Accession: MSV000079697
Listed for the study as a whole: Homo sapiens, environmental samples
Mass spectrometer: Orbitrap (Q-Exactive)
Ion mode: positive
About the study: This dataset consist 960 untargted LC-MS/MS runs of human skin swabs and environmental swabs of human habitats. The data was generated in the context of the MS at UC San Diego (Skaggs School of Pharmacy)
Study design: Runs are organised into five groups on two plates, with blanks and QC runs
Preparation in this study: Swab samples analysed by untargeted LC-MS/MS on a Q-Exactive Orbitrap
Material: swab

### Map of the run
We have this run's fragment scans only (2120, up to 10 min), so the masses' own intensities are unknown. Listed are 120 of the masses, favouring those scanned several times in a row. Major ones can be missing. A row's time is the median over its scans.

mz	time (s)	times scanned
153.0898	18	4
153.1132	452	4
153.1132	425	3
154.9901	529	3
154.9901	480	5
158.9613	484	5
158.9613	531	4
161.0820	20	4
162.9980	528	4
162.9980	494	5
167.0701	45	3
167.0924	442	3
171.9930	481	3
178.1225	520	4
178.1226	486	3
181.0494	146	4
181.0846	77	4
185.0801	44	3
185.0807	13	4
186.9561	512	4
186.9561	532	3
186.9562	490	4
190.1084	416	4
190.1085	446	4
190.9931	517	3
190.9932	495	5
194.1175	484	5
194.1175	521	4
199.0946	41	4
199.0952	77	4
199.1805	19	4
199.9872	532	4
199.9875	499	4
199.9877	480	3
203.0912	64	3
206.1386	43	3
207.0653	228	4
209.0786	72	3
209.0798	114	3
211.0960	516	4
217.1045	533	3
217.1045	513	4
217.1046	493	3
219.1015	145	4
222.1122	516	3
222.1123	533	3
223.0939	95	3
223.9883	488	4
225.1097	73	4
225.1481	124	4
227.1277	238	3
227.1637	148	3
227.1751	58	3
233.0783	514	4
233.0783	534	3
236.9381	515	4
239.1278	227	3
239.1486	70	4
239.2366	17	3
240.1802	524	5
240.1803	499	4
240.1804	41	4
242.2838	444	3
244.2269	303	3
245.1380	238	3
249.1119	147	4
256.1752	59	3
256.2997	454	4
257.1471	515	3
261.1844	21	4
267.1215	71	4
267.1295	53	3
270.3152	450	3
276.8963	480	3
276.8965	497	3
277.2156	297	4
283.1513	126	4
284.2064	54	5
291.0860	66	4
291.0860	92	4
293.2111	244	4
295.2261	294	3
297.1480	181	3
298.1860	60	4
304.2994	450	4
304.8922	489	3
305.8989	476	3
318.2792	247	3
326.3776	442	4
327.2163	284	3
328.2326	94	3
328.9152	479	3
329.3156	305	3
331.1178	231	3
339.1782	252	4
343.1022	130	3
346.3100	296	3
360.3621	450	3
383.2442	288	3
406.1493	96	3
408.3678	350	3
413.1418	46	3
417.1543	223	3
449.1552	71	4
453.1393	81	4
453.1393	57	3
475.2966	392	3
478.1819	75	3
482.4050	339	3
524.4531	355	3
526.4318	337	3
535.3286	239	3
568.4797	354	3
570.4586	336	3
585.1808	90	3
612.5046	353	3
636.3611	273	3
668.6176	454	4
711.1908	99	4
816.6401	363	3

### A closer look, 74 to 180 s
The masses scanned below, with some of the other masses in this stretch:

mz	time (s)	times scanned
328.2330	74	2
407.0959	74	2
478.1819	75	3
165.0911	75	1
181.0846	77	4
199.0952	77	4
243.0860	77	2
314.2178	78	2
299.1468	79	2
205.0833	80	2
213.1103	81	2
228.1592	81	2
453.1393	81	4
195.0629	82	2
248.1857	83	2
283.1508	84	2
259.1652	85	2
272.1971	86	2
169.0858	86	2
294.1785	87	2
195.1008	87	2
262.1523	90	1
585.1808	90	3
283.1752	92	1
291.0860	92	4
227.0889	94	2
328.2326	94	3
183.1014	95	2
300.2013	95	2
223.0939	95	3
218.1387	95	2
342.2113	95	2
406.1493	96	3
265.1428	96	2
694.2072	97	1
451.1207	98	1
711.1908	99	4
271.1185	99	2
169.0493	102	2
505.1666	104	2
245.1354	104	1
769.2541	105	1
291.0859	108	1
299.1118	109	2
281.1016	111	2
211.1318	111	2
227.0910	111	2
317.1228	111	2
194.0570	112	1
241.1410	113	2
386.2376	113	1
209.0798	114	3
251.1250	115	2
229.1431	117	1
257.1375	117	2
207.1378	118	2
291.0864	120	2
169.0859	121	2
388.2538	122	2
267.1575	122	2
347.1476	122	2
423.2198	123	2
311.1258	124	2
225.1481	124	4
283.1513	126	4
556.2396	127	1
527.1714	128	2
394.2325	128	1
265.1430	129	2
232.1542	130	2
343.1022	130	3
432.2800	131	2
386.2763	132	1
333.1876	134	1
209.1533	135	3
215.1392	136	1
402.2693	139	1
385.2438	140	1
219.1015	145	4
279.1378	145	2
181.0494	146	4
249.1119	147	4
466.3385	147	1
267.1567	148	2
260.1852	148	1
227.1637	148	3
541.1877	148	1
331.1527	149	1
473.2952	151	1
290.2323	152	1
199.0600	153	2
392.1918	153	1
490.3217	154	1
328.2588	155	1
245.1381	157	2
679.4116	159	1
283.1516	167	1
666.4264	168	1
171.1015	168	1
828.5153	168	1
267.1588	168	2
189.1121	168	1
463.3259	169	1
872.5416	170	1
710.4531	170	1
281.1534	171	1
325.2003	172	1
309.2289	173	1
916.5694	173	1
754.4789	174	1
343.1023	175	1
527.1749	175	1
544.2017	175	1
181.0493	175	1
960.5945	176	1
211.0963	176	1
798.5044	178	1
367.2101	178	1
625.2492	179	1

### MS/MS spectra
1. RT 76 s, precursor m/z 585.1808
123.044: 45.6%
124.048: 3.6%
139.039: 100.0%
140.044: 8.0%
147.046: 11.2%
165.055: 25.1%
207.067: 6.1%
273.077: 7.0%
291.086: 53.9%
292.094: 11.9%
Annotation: The ion is C26H33O15+.
Peak formulas, by exact mass:
  123.044 C7H7O2+
  139.039 C7H7O3+
  165.055 C9H9O3+
  273.077 C15H13O5+
  291.086 C15H15O6+
  292.094 C15H16O6+•

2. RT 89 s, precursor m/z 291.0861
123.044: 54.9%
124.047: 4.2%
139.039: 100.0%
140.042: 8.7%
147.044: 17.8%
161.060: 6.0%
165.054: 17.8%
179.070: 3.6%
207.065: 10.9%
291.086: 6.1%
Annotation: Level 2: epicatechin | C15H14O6 | [M+H]+ | Oc1cc(O)c2c(c1)OC(c1ccc(O)c(O)c1)C(O)C2 The spectrum does not separate it from 3`,4,4`,5,7-Pentahydroxyflavan (Oc1cc(O)c2c(c1)OC(c1ccc(O)c(O)c1)CC2O).
Peak formulas, by exact mass:
  123.044 C7H7O2+
  139.039 C7H7O3+
  147.044 C9H7O2+
  161.060 C10H9O2+
  165.054 C9H9O3+
  179.070 C10H11O3+
  207.065 C11H11O4+
  291.086 C15H15O6+ precursor

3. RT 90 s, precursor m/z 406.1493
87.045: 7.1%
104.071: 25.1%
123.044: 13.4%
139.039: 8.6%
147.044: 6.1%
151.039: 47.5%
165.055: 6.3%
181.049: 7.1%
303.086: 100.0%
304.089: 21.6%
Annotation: Likely formula C20H23NO8 ([M+H]+, ion C20H24NO8+). Class: Flavonoids.
Peak formulas, by exact mass:
  87.045 C4H7O2+
  104.071 C4H10NO2+
  123.044 C7H7O2+
  139.039 C7H7O3+
  147.044 C9H7O2+
  151.039 C8H7O3+
  165.055 C9H9O3+
  181.049 C9H9O4+
  303.086 C16H15O6+
Ranked candidates for C20H23NO8 [M+H]+:
  O=C(O)CCCNCc1c(O)cc(O)c2c1OC(c1ccc(O)c(O)c1)C(O)C2 (in silico) 0.20
  other 0.80

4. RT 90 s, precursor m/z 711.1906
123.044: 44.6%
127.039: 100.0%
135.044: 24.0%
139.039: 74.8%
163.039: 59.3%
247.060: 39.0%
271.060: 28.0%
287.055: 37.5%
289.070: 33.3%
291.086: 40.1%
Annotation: Likely formula C35H34O16 ([M+H]+, ion C35H35O16+). Class: Flavonoids.
Peak formulas, by exact mass:
  123.044 C7H7O2+
  127.039 C6H7O3+
  135.044 C8H7O2+
  139.039 C7H7O3+
  163.039 C9H7O3+
  247.060 C13H11O5+
  271.060 C15H11O5+
  287.055 C15H11O6+
  289.070 C15H13O6+
  291.086 C15H15O6+
Ranked candidates for C35H34O16 [M+H]+:
  Oc1cc(O)c2c(c1)OC(c1ccc(O)c(O)c1)C(OC1OCC(O)C(O)C1O)C2c1c(O)cc(O)c2c1OC(c1ccc(O)c(O)c1)C(O)C2 (in silico) 0.16
  Oc1cc(O)c2c(c1)OC(c1ccc(O)c(O)c1)C(O)C2c1c(OC2OCC(O)C(O)C2O)cc(O)c2c1OC(c1ccc(O)c(O)c1)C(O)C2 0.06
  other 0.78

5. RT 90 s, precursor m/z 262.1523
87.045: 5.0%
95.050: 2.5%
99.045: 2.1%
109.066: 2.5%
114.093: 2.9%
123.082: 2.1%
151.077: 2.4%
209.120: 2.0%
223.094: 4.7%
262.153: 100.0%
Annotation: Low-mass fragments fit 87.045 C4H7O2+. Formula: undetermined. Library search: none.

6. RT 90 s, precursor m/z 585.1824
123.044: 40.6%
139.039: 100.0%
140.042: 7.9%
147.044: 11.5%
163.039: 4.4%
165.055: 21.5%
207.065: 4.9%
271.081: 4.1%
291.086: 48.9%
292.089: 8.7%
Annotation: Likely formula C26H32O15 ([M+H]+, ion C26H33O15+). Class: Flavonoids.
Peak formulas, by exact mass:
  123.044 C7H7O2+
  139.039 C7H7O3+
  147.044 C9H7O2+
  163.039 C9H7O3+
  165.055 C9H9O3+
  207.065 C11H11O4+
  271.081 C12H15O7+
  291.086 C15H15O6+

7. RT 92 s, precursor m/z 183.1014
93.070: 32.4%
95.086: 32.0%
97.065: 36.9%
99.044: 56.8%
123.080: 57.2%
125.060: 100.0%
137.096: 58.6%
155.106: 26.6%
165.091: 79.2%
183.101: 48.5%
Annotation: The ion is C10H15O3+. Possibly formed in the source.
Peak formulas, by exact mass:
  93.070 C7H9+
  95.086 C7H11+
  97.065 C6H9O+
  99.044 C5H7O2+
  123.080 C8H11O+
  125.060 C7H9O2+
  137.096 C9H13O+
  155.106 C9H15O2+
  165.091 C10H13O2+
  183.101 C10H15O3+ precursor

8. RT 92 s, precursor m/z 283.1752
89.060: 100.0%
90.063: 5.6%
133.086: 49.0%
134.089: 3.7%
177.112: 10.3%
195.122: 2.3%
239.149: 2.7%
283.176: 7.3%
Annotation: Neutral formula C12H26O7 ([M+H]+); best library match Hexaethylene glycol, SMILES OCCOCCOCCOCCOCCOCCO. (Organic oxygen compounds > Organooxygen compounds).
Peak formulas, by exact mass:
  89.060 C4H9O2+
  177.112 C8H17O4+
  195.122 C8H19O5+
  239.149 C10H23O6+
  283.176 C12H27O7+ precursor

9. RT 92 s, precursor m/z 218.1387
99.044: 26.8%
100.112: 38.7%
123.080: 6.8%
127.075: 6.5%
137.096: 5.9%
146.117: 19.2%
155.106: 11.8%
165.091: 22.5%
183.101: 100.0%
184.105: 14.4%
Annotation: The ion is C10H20NO4+.
Peak formulas, by exact mass:
  99.044 C5H7O2+
  123.080 C8H11O+
  127.075 C7H11O2+
  137.096 C9H13O+
  155.106 C9H15O2+
  165.091 C10H13O2+
  183.101 C10H15O3+

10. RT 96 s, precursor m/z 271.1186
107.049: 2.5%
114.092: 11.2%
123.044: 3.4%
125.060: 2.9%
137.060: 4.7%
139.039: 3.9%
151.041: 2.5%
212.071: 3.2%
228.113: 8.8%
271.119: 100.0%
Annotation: Formula C14H14N4O2 ([M+H]+), rings plus double bonds: 10. No structure assigned.
Peak formulas, by exact mass:
  107.049 C7H7O+
  123.044 C7H7O2+
  125.060 C7H9O2+
  137.060 C8H9O2+
  212.071 C13H10NO2+
  228.113 C13H14N3O+
  271.119 C14H15N4O2+ precursor

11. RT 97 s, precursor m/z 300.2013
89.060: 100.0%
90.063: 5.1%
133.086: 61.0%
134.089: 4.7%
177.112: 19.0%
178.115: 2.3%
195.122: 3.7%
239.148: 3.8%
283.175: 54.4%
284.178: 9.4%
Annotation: Comes out with scan 8, and together they fit one molecule, C12H26O7, as [M+H]+ there and [M+NH4]+ here. Hexaethylene glycol, OCCOCCOCCOCCOCCOCCO; C12H26O7, [M+NH4]+. No standard was run. Class: Organooxygen compounds.
Peak formulas, by exact mass:
  89.060 C4H9O2+
  283.175 C12H27O7+
Ranked candidates for C12H26O7 [M+NH4]+:
  Hexaethylene glycol, OCCOCCOCCOCCOCCOCCO 0.94
  other 0.06

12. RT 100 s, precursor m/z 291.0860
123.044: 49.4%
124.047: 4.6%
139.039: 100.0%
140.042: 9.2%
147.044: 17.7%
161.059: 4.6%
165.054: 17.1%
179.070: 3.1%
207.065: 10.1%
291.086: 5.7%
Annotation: Neutral formula C15H14O6 ([M+H]+); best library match epicatechin, SMILES c1(O)ccc(C2Oc3cc(O)cc(O)c3CC2O)cc1O. Alternative with the same formula: 3`,4,4`,5,7-Pentahydroxyflavan (Oc1cc(O)c2c(c1)OC(c1ccc(O)c(O)c1)CC2O). Compound class: Phenylpropanoids and polyketides / Flavonoids.
Peak formulas, by exact mass:
  123.044 C7H7O2+
  139.039 C7H7O3+
  147.044 C9H7O2+
  161.059 C10H9O2+
  165.054 C9H9O3+
  179.070 C10H11O3+
  207.065 C11H11O4+
  291.086 C15H15O6+ precursor

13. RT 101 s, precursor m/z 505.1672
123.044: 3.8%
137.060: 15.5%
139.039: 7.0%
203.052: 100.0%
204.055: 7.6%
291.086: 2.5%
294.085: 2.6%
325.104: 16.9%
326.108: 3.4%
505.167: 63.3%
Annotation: Tentative: Hovetrichoside A (C23H30O11, [M+Na]+), c1(C(CO)C(OC2OC(CO)C(O)C(O)C2O)c2ccc(O)c(OC)c2)ccc(O)c(OC)c1, or a close isomer.
Peak formulas, by exact mass:
  137.060 C8H9O2+
  203.052 C6H12NaO6+
  325.104 C17H18NaO5+
  505.167 C23H30NaO11+ precursor

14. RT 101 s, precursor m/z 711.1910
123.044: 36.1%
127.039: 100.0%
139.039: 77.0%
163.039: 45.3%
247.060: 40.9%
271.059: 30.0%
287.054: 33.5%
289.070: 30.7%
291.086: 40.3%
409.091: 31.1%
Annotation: Likely formula C35H34O16 ([M+H]+, ion C35H35O16+). Class: Flavonoids.
Peak formulas, by exact mass:
  123.044 C7H7O2+
  127.039 C6H7O3+
  139.039 C7H7O3+
  163.039 C9H7O3+
  247.060 C13H11O5+
  271.059 C15H11O5+
  287.054 C15H11O6+
  289.070 C15H13O6+
  291.086 C15H15O6+
  409.091 C22H17O8+
Ranked candidates for C35H34O16 [M+H]+:
  Oc1cc(O)c2c(c1)OC(c1ccc(O)c(O)c1)C(OC1OCC(O)C(O)C1O)C2c1c(O)cc(O)c2c1OC(c1ccc(O)c(O)c1)C(O)C2 (in silico) 0.16
  Oc1cc(O)c2c(c1)OC(c1ccc(O)c(O)c1)C(O)C2c1c(OC2OCC(O)C(O)C2O)cc(O)c2c1OC(c1ccc(O)c(O)c1)C(O)C2 0.06
  other 0.78

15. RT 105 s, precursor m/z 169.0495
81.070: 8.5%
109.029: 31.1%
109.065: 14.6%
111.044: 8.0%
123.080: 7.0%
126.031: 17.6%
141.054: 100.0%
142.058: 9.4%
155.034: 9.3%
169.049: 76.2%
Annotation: The ion is C8H9O4+.
Peak formulas, by exact mass:
  81.070 C6H9+
  109.029 C6H5O2+
  111.044 C6H7O2+
  126.031 C6H6O3+•
  141.054 C7H9O3+
  155.034 C7H7O4+
  169.049 C8H9O4+ precursor

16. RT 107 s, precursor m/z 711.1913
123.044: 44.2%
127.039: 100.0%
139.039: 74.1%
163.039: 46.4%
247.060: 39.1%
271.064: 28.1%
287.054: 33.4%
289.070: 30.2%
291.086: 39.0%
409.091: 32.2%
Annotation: Likely formula C35H34O16 ([M+H]+, ion C35H35O16+).
Peak formulas, by exact mass:
  123.044 C7H7O2+
  127.039 C6H7O3+
  139.039 C7H7O3+
  163.039 C9H7O3+
  247.060 C13H11O5+
  287.054 C15H11O6+
  289.070 C15H13O6+
  291.086 C15H15O6+
  409.091 C22H17O8+
Ranked candidates for C35H34O16 [M+H]+:
  Oc1cc(O)c2c(c1)OC(c1ccc(O)c(O)c1)C(OC1OCC(O)C(O)C1O)C2c1c(O)cc(O)c2c1OC(c1ccc(O)c(O)c1)C(O)C2 (in silico) 0.16
  Oc1cc(O)c2c(c1)OC(c1ccc(O)c(O)c1)C(O)C2c1c(OC2OCC(O)C(O)C2O)cc(O)c2c1OC(c1ccc(O)c(O)c1)C(O)C2 0.06
  other 0.78

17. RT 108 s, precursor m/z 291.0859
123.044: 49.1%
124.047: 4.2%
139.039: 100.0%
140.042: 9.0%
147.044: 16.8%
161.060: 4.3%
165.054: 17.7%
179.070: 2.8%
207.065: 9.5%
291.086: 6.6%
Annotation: Level 2: epicatechin | C15H14O6 | [M+H]+ | Oc1cc(O)c2c(c1)OC(c1ccc(O)c(O)c1)C(O)C2 Could also be 3`,4,4`,5,7-Pentahydroxyflavan (Oc1cc(O)c2c(c1)OC(c1ccc(O)c(O)c1)CC2O). (Flavonoids).
Peak formulas, by exact mass:
  123.044 C7H7O2+
  139.039 C7H7O3+
  147.044 C9H7O2+
  161.060 C10H9O2+
  165.054 C9H9O3+
  179.070 C10H11O3+
  207.065 C11H11O4+
  291.086 C15H15O6+ precursor

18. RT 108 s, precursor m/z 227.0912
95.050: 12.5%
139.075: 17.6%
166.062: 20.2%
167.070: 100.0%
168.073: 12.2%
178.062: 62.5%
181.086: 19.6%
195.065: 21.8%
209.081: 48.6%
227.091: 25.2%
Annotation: The ion is C11H15O5+.
Peak formulas, by exact mass:
  95.050 C6H7O+
  139.075 C8H11O2+
  166.062 C9H10O3+•
  167.070 C9H11O3+
  178.062 C10H10O3+•
  181.086 C10H13O3+
  195.065 C10H11O4+
  209.081 C11H13O4+
  227.091 C11H15O5+ precursor

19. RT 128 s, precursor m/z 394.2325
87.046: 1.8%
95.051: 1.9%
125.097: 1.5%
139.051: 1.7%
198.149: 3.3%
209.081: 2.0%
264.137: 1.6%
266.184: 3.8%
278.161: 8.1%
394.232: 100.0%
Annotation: Best ion formula, uncertain: C18H33N3NaO5+. This scan alone may not settle the call.
Peak formulas, by exact mass:
  198.149 C11H20NO2+
  209.081 C11H13O4+
  266.184 C12H25N3NaO2+
  394.232 C18H33N3NaO5+ precursor

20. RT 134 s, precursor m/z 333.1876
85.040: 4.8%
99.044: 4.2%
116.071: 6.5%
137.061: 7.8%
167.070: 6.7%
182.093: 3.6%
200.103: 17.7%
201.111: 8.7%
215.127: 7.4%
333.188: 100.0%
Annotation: Low-mass fragments fit 116.071 C5H10NO2+, 99.044 C5H7O2+, 85.040 C3H5N2O+. Formula: undetermined. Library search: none.

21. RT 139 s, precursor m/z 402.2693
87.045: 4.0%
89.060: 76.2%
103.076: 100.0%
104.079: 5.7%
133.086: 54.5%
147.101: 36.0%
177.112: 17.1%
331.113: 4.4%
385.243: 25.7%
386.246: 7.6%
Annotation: [M+NH4]+ of C17H36O9, probably COCCOCCOCCOCCOCCOCCOCCOCCO. Class: Organooxygen compounds.
Peak formulas, by exact mass:
  89.060 C4H9O2+
  103.076 C5H11O2+
  147.101 C7H15O3+
  177.112 C8H17O4+
  385.243 C17H37O9+
Ranked candidates for C17H36O9 [M+NH4]+:
  COCCOCCOCCOCCOCCOCCOCCOCCO 0.77
  other 0.23

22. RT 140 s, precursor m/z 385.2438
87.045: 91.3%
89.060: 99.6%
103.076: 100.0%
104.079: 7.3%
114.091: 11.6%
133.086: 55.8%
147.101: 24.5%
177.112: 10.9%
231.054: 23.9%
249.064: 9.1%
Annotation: Appears at about the same time as scan 21, and together they fit one molecule, C17H36O9, as [M+NH4]+ there and [M+H]+ here. So this ion is probably C17H37O9+.
Peak formulas, by exact mass:
  87.045 C4H7O2+
  89.060 C4H9O2+
  103.076 C5H11O2+
  147.101 C7H15O3+
  177.112 C8H17O4+
Ranked candidates for C17H36O9 [M+H]+:
  COCCOCCOCCOCCOCCOCCOCCOCCO 0.49
  other 0.51

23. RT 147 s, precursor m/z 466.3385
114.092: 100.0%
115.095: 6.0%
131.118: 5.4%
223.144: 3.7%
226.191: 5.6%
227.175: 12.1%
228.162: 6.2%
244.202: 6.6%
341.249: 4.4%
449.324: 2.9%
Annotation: Best ion formula, uncertain: C24H44N5O4+. This ion alone may not settle the call.
Peak formulas, by exact mass:
  114.092 C6H12NO+
  131.118 C6H15N2O+
  226.191 C12H24N3O+
  227.175 C12H23N2O2+
  244.202 C12H26N3O2+

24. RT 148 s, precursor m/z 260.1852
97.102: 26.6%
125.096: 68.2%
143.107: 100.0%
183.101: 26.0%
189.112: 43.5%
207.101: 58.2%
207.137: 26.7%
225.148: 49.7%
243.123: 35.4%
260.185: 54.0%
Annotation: Likely formula C13H22O4 ([M+NH4]+, ion C13H26NO4+).
Peak formulas, by exact mass:
  97.102 C7H13+
  125.096 C8H13O+
  143.107 C8H15O2+
  183.101 C10H15O3+
  189.112 C9H17O4+
  207.137 C13H19O2+
  225.148 C13H21O3+
  260.185 C13H26NO4+ precursor

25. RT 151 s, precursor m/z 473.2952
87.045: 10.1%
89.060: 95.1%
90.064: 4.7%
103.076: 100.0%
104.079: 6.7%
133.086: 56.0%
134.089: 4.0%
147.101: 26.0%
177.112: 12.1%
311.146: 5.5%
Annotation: The ion is C21H45O11+. Class: Organooxygen compounds.
Peak formulas, by exact mass:
  87.045 C4H7O2+
  89.060 C4H9O2+
  103.076 C5H11O2+
  147.101 C7H15O3+
  177.112 C8H17O4+

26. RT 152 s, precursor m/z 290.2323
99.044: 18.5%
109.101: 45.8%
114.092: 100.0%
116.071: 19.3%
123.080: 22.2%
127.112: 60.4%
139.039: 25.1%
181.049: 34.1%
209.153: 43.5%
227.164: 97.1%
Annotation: The ion is C15H32NO4+.
Peak formulas, by exact mass:
  99.044 C5H7O2+
  109.101 C8H13+
  123.080 C8H11O+
  127.112 C8H15O+
  209.153 C13H21O2+
  227.164 C13H23O3+

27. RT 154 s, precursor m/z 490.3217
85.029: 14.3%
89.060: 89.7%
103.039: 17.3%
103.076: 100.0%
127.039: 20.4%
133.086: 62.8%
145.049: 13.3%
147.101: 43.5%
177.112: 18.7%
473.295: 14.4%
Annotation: [M+NH4]+ of C21H44O11, probably COCCOCCOCCOCCOCCOCCOCCOCCOCCOCCO. Class: Organooxygen compounds. This scan alone may not settle the call.
Peak formulas, by exact mass:
  85.029 C4H5O2+
  89.060 C4H9O2+
  103.039 C4H7O3+
  103.076 C5H11O2+
  127.039 C6H7O3+
  145.049 C6H9O4+
  147.101 C7H15O3+
  177.112 C8H17O4+
  473.295 C21H45O11+
Ranked candidates for C21H44O11 [M+NH4]+:
  COCCOCCOCCOCCOCCOCCOCCOCCOCCOCCO 0.70
  other 0.30

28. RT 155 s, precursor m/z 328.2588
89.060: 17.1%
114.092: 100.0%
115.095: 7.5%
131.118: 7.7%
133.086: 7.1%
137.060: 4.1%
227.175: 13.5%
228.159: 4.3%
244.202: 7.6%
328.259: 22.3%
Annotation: Likely formula C17H33N3O3 ([M+H]+, ion C17H34N3O3+).
Peak formulas, by exact mass:
  114.092 C6H12NO+
  131.118 C6H15N2O+
  137.060 C8H9O2+
  227.175 C12H23N2O2+
  228.159 C12H22NO3+
  244.202 C12H26N3O2+
  328.259 C17H34N3O3+ precursor
Ranked candidates for C17H33N3O3 [M+H]+:
  CCCCC(=O)NCCCCCC(=O)NCCCCCC(N)=O (in silico) 0.15
  other 0.85

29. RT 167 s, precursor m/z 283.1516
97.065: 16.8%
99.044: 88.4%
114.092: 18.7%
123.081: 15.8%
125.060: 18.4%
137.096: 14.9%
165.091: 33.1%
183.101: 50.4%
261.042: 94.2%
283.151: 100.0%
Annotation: Best ion formula, uncertain: C13H24NaO5+. This spectrum alone may not be enough to confirm it.
Peak formulas, by exact mass:
  97.065 C6H9O+
  99.044 C5H7O2+
  123.081 C8H11O+
  125.060 C7H9O2+
  137.096 C9H13O+
  165.091 C10H13O2+
  183.101 C10H15O3+
  283.151 C13H24NaO5+ precursor

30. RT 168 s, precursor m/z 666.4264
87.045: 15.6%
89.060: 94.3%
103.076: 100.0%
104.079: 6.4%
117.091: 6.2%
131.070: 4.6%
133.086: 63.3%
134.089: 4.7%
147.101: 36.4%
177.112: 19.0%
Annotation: [M+NH4]+ of C29H60O15, probably COCCOCCOCCOCCOCCOCCOCCOCCOCCOCCOCCOCCOCCOCCO. Class: Organooxygen compounds.
Peak formulas, by exact mass:
  87.045 C4H7O2+
  89.060 C4H9O2+
  103.076 C5H11O2+
  117.091 C6H13O2+
  131.070 C6H11O3+
  147.101 C7H15O3+
  177.112 C8H17O4+
Ranked candidates for C29H60O15 [M+NH4]+:
  COCCOCCOCCOCCOCCOCCOCCOCCOCCOCCOCCOCCOCCOCCO 0.72
  other 0.28

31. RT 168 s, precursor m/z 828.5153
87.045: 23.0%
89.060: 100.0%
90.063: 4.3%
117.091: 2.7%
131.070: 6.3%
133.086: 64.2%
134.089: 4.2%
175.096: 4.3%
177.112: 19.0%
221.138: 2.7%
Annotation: [M+NH4]+ of C36H74O19, probably OCCOCCOCCOCCOCCOCCOCCOCCOCCOCCOCCOCCOCCOCCOCCOCCOCCOCCO. Class: Organooxygen compounds.
Peak formulas, by exact mass:
  87.045 C4H7O2+
  89.060 C4H9O2+
  131.070 C6H11O3+
  175.096 C8H15O4+
  177.112 C8H17O4+
Ranked candidates for C36H74O19 [M+NH4]+:
  OCCOCCOCCOCCOCCOCCOCCOCCOCCOCCOCCOCCOCCOCCOCCOCCOCCOCCO 0.70
  other 0.30

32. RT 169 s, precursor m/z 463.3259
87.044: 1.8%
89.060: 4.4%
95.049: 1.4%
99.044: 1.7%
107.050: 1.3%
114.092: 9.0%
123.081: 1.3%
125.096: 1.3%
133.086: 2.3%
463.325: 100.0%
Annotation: Best ion formula, uncertain: C24H47O8+.
Peak formulas, by exact mass:
  87.044 C4H7O2+
  89.060 C4H9O2+
  95.049 C6H7O+
  99.044 C5H7O2+
  107.050 C7H7O+
  123.081 C8H11O+
  125.096 C8H13O+
  463.325 C24H47O8+ precursor

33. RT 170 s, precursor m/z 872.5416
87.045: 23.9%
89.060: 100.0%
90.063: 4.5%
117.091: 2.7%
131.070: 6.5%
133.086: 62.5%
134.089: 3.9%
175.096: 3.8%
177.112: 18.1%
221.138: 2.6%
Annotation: [M+NH4]+ of C38H78O20, probably OCCOCCOCCOCCOCCOCCOCCOCCOCCOCCOCCOCCOCCOCCOCCOCCOCCOCCOCCO. Class: Organooxygen compounds.
Peak formulas, by exact mass:
  87.045 C4H7O2+
  89.060 C4H9O2+
  131.070 C6H11O3+
  177.112 C8H17O4+
Ranked candidates for C38H78O20 [M+NH4]+:
  OCCOCCOCCOCCOCCOCCOCCOCCOCCOCCOCCOCCOCCOCCOCCOCCOCCOCCOCCO 0.73
  other 0.27

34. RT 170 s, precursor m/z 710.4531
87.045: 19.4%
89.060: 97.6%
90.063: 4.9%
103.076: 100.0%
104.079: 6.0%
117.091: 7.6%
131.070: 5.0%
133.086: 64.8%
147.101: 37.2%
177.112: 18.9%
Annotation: [M+NH4]+ of C31H64O16; best candidate, uncertain: COCCOCCOCCOCCOCCOCCOCCOCCOCCOCCOCCOCCOCCOCCOCCO. Class: Organooxygen compounds.
Peak formulas, by exact mass:
  87.045 C4H7O2+
  89.060 C4H9O2+
  103.076 C5H11O2+
  117.091 C6H13O2+
  131.070 C6H11O3+
  147.101 C7H15O3+
  177.112 C8H17O4+
Ranked candidates for C31H64O16 [M+NH4]+:
  COCCOCCOCCOCCOCCOCCOCCOCCOCCOCCOCCOCCOCCOCCOCCO 0.62
  other 0.38

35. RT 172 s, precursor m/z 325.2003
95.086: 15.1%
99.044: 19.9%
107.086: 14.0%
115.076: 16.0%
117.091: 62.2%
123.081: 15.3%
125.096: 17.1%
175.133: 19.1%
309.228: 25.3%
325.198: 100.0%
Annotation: Low-mass fragments fit 125.096 C8H13O+, 123.081 C8H11O+, 117.091 C6H13O2+, 115.076 C6H11O2+, 107.086 C8H11+, 99.044 C5H7O2+, 95.086 C7H11+. Formula: undetermined. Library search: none.

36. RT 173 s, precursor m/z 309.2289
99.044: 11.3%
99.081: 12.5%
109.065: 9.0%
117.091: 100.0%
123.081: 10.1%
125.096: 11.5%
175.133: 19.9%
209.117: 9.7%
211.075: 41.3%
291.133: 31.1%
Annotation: Low-mass fragments fit 117.091 C6H13O2+, 109.065 C7H9O+, 99.081 C6H11O+, 99.044 C5H7O2+. Formula: undetermined. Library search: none.

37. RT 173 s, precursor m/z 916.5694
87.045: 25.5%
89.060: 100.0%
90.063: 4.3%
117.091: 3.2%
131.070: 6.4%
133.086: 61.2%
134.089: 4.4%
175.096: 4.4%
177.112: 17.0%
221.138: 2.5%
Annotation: [M+NH4]+ of C40H82O21, probably OCCOCCOCCOCCOCCOCCOCCOCCOCCOCCOCCOCCOCCOCCOCCOCCOCCOCCOCCOCCO.
Peak formulas, by exact mass:
  87.045 C4H7O2+
  89.060 C4H9O2+
  131.070 C6H11O3+
  175.096 C8H15O4+
  177.112 C8H17O4+
Ranked candidates for C40H82O21 [M+NH4]+:
  OCCOCCOCCOCCOCCOCCOCCOCCOCCOCCOCCOCCOCCOCCOCCOCCOCCOCCOCCOCCO 0.77
  other 0.23

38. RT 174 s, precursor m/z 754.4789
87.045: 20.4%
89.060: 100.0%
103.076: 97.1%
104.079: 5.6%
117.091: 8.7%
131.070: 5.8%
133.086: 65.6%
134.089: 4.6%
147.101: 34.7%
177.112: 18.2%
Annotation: Likely formula C33H68O17 ([M+NH4]+, ion C33H72NO17+). Class: Organooxygen compounds.
Peak formulas, by exact mass:
  87.045 C4H7O2+
  89.060 C4H9O2+
  103.076 C5H11O2+
  117.091 C6H13O2+
  131.070 C6H11O3+
  147.101 C7H15O3+
  177.112 C8H17O4+
Ranked candidates for C33H68O17 [M+NH4]+:
  COCCOCCOCCOCCOCCOCCOCCOCCOCCOCCOCCOCCOCCOCCOCCOCCO 0.48
  other 0.52

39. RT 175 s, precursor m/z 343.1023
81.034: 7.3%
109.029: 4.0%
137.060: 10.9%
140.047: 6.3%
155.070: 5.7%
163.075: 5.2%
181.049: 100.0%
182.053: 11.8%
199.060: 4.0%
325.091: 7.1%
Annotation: Tentatively COc1cc(C(=O)OCC2OC(O)C(O)C(O)C2O)cc(OC)c1O or a related isomer (C15H20O10, [M+H-H2O]+). Class: Tannins.
Peak formulas, by exact mass:
  81.034 C5H5O+
  137.060 C8H9O2+
  155.070 C8H11O3+
  163.075 C10H11O2+
  181.049 C9H9O4+
  325.091 C15H17O8+

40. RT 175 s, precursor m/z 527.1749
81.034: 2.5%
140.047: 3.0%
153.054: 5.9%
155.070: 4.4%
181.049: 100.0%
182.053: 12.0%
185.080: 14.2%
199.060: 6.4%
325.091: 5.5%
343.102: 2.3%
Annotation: Tentatively COc1cc(C(=O)OCC2OC(Oc3cc(OC)c(OC)c(OC)c3)C(O)C(O)C2O)cc(OC)c1O or a related isomer (C24H30O13, [M+H]+). Class: Tannins.
Peak formulas, by exact mass:
  153.054 C8H9O3+
  155.070 C8H11O3+
  181.049 C9H9O4+
  185.080 C9H13O4+
  199.060 C9H11O5+
  325.091 C15H17O8+
Ranked candidates for C24H30O13 [M+H]+:
  COc1cc(C(=O)OCC2OC(Oc3cc(OC)c(OC)c(OC)c3)C(O)C(O)C2O)cc(OC)c1O 0.12
  COc1cc(OC)c(OC2OC(COC(=O)c3cc(OC)c(O)c(OC)c3)C(O)C(O)C2O)c(OC)c1 (in silico) 0.04
  other 0.84

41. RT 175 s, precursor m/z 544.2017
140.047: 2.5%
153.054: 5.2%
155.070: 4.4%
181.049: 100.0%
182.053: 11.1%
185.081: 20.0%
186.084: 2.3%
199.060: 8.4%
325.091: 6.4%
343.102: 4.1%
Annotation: Appears at about the same time as scan 40, and the two masses fit one molecule, C24H30O13, as [M+H]+ there and [M+NH4]+ here. Tentatively COc1cc(C(=O)OCC2OC(Oc3cc(OC)c(OC)c(OC)c3)C(O)C(O)C2O)cc(OC)c1O or a related isomer (C24H30O13, [M+NH4]+).
Peak formulas, by exact mass:
  153.054 C8H9O3+
  155.070 C8H11O3+
  181.049 C9H9O4+
  185.081 C9H13O4+
  199.060 C9H11O5+
  325.091 C15H17O8+
  343.102 C15H19O9+
Ranked candidates for C24H30O13 [M+NH4]+:
  COc1cc(C(=O)OCC2OC(Oc3cc(OC)c(OC)c(OC)c3)C(O)C(O)C2O)cc(OC)c1O 0.38
  other 0.62

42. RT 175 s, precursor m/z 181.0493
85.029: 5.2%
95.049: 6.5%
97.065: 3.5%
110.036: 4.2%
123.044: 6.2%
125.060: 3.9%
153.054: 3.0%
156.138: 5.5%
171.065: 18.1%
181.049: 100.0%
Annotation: [M+H-H2O]+ of C9H10O5; best candidate, uncertain: Syringic acid, COc1cc(C(=O)O)cc(OC)c1O.
Peak formulas, by exact mass:
  85.029 C4H5O2+
  95.049 C6H7O+
  97.065 C6H9O+
  110.036 C6H6O2+•
  123.044 C7H7O2+
  125.060 C7H9O2+
  153.054 C8H9O3+
  181.049 C9H9O4+ precursor
Ranked candidates for C9H10O5 [M+H-H2O]+:
  Syringic acid, COc1cc(C(=O)O)cc(OC)c1O 0.56
  3-Hydroxy-4,5-dimethoxybenzoic acid, COc1cc(C(=O)O)cc(O)c1OC 0.04
  other 0.40

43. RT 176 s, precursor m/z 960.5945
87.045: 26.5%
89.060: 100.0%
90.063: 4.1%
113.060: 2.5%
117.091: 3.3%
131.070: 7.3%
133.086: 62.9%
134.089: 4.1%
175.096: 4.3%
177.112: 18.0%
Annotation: [M+NH4]+ of C42H86O22, probably OCCOCCOCCOCCOCCOCCOCCOCCOCCOCCOCCOCCOCCOCCOCCOCCOCCOCCOCCOCCOCCO.
Peak formulas, by exact mass:
  87.045 C4H7O2+
  89.060 C4H9O2+
  131.070 C6H11O3+
  175.096 C8H15O4+
  177.112 C8H17O4+
Ranked candidates for C42H86O22 [M+NH4]+:
  OCCOCCOCCOCCOCCOCCOCCOCCOCCOCCOCCOCCOCCOCCOCCOCCOCCOCCOCCOCCOCCO 0.77
  other 0.23

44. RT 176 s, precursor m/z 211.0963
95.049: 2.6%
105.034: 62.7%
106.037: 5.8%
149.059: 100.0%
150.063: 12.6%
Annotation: [M+H]+ of C11H14O4, probably 2-(2-Hydroxyethoxy)ethyl benzoate, O=C(OCCOCCO)c1ccccc1.
Peak formulas, by exact mass:
  105.034 C7H5O+ benzoyl
  149.059 C9H9O2+
Ranked candidates for C11H14O4 [M+H]+:
  2-(2-Hydroxyethoxy)ethyl benzoate, O=C(OCCOCCO)c1ccccc1 0.76
  other 0.24

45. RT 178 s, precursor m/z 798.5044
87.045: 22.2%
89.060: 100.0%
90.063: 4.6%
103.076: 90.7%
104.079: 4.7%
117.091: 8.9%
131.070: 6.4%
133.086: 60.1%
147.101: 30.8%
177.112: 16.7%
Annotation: Likely formula C35H72O18 ([M+NH4]+, ion C35H76NO18+). Class: Organooxygen compounds.
Peak formulas, by exact mass:
  87.045 C4H7O2+
  89.060 C4H9O2+
  103.076 C5H11O2+
  117.091 C6H13O2+
  131.070 C6H11O3+
  147.101 C7H15O3+
  177.112 C8H17O4+
Ranked candidates for C35H72O18 [M+NH4]+:
  COCCOCCOCCOCCOCCOCCOCCOCCOCCOCCOCCOCCOCCOCCOCCOCCOCCO 0.45
  COCCOCCOCCOCCOCC(COCCOCCOCCOCCOC)(COCCOCCOCCOCCOC)COCC(O)CO 0.04
  other 0.51

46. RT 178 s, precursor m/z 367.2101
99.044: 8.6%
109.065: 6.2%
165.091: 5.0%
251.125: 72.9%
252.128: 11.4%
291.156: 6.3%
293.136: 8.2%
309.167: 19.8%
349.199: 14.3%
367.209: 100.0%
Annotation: Probably not a sample metabolite as such: magnesium adduct ion, MgC16H36O5Cl+.

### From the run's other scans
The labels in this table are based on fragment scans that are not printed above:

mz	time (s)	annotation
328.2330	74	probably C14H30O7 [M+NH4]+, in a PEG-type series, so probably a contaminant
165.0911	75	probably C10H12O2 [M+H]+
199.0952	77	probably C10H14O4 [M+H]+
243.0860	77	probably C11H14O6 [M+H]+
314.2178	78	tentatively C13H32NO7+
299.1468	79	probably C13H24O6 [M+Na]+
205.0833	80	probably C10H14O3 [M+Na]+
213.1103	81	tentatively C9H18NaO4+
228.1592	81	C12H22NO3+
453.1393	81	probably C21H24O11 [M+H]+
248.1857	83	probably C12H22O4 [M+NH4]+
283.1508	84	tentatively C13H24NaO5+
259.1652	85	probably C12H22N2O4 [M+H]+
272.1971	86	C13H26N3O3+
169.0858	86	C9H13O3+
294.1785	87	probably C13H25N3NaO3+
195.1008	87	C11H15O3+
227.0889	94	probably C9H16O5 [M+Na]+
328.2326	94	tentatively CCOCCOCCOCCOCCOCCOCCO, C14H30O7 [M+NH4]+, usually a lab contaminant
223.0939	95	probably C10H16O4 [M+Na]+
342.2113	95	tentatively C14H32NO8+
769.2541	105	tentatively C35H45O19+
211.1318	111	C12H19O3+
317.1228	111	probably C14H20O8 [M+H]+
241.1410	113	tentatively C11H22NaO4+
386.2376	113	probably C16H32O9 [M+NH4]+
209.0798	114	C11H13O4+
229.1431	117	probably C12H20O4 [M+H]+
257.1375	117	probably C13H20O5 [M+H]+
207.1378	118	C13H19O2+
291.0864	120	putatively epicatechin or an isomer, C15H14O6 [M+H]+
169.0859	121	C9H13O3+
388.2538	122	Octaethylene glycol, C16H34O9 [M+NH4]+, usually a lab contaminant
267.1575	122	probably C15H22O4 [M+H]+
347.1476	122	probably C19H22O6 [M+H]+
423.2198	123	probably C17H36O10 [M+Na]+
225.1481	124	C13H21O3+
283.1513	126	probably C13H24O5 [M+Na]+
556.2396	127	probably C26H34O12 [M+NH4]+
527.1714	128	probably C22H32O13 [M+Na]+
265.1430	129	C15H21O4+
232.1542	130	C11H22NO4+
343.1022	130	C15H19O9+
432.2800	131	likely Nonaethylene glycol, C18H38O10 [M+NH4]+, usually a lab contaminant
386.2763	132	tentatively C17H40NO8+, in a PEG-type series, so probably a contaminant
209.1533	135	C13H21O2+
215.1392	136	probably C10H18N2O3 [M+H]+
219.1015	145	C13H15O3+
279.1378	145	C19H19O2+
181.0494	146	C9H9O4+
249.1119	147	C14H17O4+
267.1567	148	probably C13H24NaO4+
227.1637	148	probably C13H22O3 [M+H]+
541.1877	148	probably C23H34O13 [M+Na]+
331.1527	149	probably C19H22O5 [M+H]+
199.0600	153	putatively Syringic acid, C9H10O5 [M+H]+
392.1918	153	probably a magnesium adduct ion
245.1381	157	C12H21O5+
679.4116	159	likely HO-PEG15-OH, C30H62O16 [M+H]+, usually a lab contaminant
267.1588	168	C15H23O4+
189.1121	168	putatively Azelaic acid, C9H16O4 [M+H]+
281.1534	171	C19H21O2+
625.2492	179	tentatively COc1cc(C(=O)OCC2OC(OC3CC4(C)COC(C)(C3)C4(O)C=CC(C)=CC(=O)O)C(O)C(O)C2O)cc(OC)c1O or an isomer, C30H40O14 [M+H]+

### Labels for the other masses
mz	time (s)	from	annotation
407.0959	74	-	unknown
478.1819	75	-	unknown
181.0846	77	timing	probably [M+H-H2O]+ of the molecule that gives 199.0952 (C10H14O4)
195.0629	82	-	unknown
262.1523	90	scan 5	unknown
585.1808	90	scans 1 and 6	probably C26H32O15 [M+H]+
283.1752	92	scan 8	putatively Hexaethylene glycol, C12H26O7 [M+H]+, usually a lab contaminant
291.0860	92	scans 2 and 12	putatively epicatechin or an isomer, C15H14O6 [M+H]+
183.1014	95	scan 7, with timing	probably [M+H-H2O]+ of the molecule that gives 223.0939 (C10H16O4)
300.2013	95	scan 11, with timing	probably [M+NH4]+ of the molecule that gives 283.1752 (putatively Hexaethylene glycol), usually a lab contaminant
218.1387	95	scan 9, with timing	probably [M+NH4]+ of the molecule that gives 223.0939 (C10H16O4)
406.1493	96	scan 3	probably C20H23NO8 [M+H]+
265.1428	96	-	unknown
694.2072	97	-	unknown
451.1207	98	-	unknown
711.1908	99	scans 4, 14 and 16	probably C35H34O16 [M+H]+
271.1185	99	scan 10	probably C14H14N4O2 [M+H]+
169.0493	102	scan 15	C8H9O4+
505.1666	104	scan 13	tentatively Hovetrichoside A or an isomer, C23H30O11 [M+Na]+
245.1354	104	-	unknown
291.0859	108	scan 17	putatively epicatechin or an isomer, C15H14O6 [M+H]+
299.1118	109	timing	probably [M+H-H2O]+ of the molecule that gives 317.1228 (C14H20O8)
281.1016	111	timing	probably [M+H-2H2O]+ of the molecule that gives 317.1228 (C14H20O8)
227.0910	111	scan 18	C11H15O5+
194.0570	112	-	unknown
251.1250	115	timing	probably [M+Na]+ of the molecule that gives 229.1431 (C12H20O4)
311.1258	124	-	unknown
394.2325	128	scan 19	tentatively C18H33N3NaO5+
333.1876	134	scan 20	unknown
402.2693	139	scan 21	likely COCCOCCOCCOCCOCCOCCOCCOCCO, C17H36O9 [M+NH4]+, usually a lab contaminant
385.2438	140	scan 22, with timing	probably [M+H]+ of the molecule that gives 402.2693 (likely COCCOCCOCCOCCOCCOCCOCCOCCO), usually a lab contaminant
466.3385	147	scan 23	tentatively C24H44N5O4+
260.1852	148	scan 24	probably C13H22O4 [M+NH4]+
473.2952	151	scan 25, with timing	probably [M+H]+ of the molecule that gives 490.3217 (likely COCCOCCOCCOCCOCCOCCOCCOCCOCCOCCO), usually a lab contaminant
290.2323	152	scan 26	C15H32NO4+
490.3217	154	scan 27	likely COCCOCCOCCOCCOCCOCCOCCOCCOCCOCCO, C21H44O11 [M+NH4]+, usually a lab contaminant
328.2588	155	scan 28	probably C17H33N3O3 [M+H]+
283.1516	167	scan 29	tentatively C13H24NaO5+
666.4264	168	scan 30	likely COCCOCCOCCOCCOCCOCCOCCOCCOCCOCCOCCOCCOCCOCCO, C29H60O15 [M+NH4]+, usually a lab contaminant
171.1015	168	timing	probably [M+H-H2O]+ of the molecule that gives 189.1121 (putatively Azelaic acid)
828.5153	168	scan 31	likely OCCOCCOCCOCCOCCOCCOCCOCCOCCOCCOCCOCCOCCOCCOCCOCCOCCOCCO, C36H74O19 [M+NH4]+, usually a lab contaminant
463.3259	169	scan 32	tentatively C24H47O8+
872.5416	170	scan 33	likely OCCOCCOCCOCCOCCOCCOCCOCCOCCOCCOCCOCCOCCOCCOCCOCCOCCOCCOCCO, C38H78O20 [M+NH4]+, usually a lab contaminant
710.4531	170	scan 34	tentatively COCCOCCOCCOCCOCCOCCOCCOCCOCCOCCOCCOCCOCCOCCOCCO, C31H64O16 [M+NH4]+, usually a lab contaminant
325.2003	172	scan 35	unknown
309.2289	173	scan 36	unknown
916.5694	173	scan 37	likely OCCOCCOCCOCCOCCOCCOCCOCCOCCOCCOCCOCCOCCOCCOCCOCCOCCOCCOCCOCCO, C40H82O21 [M+NH4]+, usually a lab contaminant
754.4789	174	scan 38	probably C33H68O17 [M+NH4]+, in a PEG-type series, so probably a contaminant
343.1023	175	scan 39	tentatively COc1cc(C(=O)OCC2OC(O)C(O)C(O)C2O)cc(OC)c1O or an isomer, C15H20O10 [M+H-H2O]+
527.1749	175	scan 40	tentatively COc1cc(C(=O)OCC2OC(Oc3cc(OC)c(OC)c(OC)c3)C(O)C(O)C2O)cc(OC)c1O or an isomer, C24H30O13 [M+H]+
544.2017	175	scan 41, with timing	probably [M+NH4]+ of the molecule that gives 527.1749 (C24H30O13)
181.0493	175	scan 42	tentatively Syringic acid, C9H10O5 [M+H-H2O]+
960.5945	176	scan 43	likely OCCOCCOCCOCCOCCOCCOCCOCCOCCOCCOCCOCCOCCOCCOCCOCCOCCOCCOCCOCCOCCO, C42H86O22 [M+NH4]+, usually a lab contaminant
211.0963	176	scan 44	likely 2-(2-Hydroxyethoxy)ethyl benzoate, C11H14O4 [M+H]+, usually a lab contaminant
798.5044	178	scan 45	probably C35H72O18 [M+NH4]+, in a PEG-type series, so probably a contaminant
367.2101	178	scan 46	probably a magnesium adduct ion

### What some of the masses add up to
- At 77 s, 2 masses probably come from one molecule, C10H14O4: 199.0952 [M+H]+ and 181.0846 [M+H-H2O]+.
- At 92 s, 2 masses probably come from one molecule, putatively Hexaethylene glycol (C12H26O7), usually a lab contaminant: 283.1752 [M+H]+ and 300.2013 [M+NH4]+.
- At 95 s, 3 masses probably come from one molecule, C10H16O4: 223.0939 [M+Na]+, 218.1387 [M+NH4]+ and 183.1014 [M+H-H2O]+.
- At 111 s, 3 masses probably come from one molecule, C14H20O8: 317.1228 [M+H]+, 299.1118 [M+H-H2O]+ and 281.1016 [M+H-2H2O]+.
- At 117 s, 2 masses probably come from one molecule, C12H20O4: 229.1431 [M+H]+ and 251.1250 [M+Na]+.
- At 139 s, 2 masses probably come from one molecule, likely COCCOCCOCCOCCOCCOCCOCCOCCO (C17H36O9), usually a lab contaminant: 402.2693 [M+NH4]+ and 385.2438 [M+H]+.
- At 154 s, 2 masses probably come from one molecule, likely COCCOCCOCCOCCOCCOCCOCCOCCOCCOCCO (C21H44O11), usually a lab contaminant: 490.3217 [M+NH4]+ and 473.2952 [M+H]+.
- At 168 s, 2 masses probably come from one molecule, putatively Azelaic acid (C9H16O4): 189.1121 [M+H]+ and 171.1015 [M+H-H2O]+.
- At 175 s, 2 masses probably come from one molecule, tentatively COc1cc(C(=O)OCC2OC(Oc3cc(OC)c(OC)c(OC)c3)C(O)C(O)C2O)cc(OC)c1O or an isomer (C24H30O13): 527.1749 [M+H]+ and 544.2017 [M+NH4]+.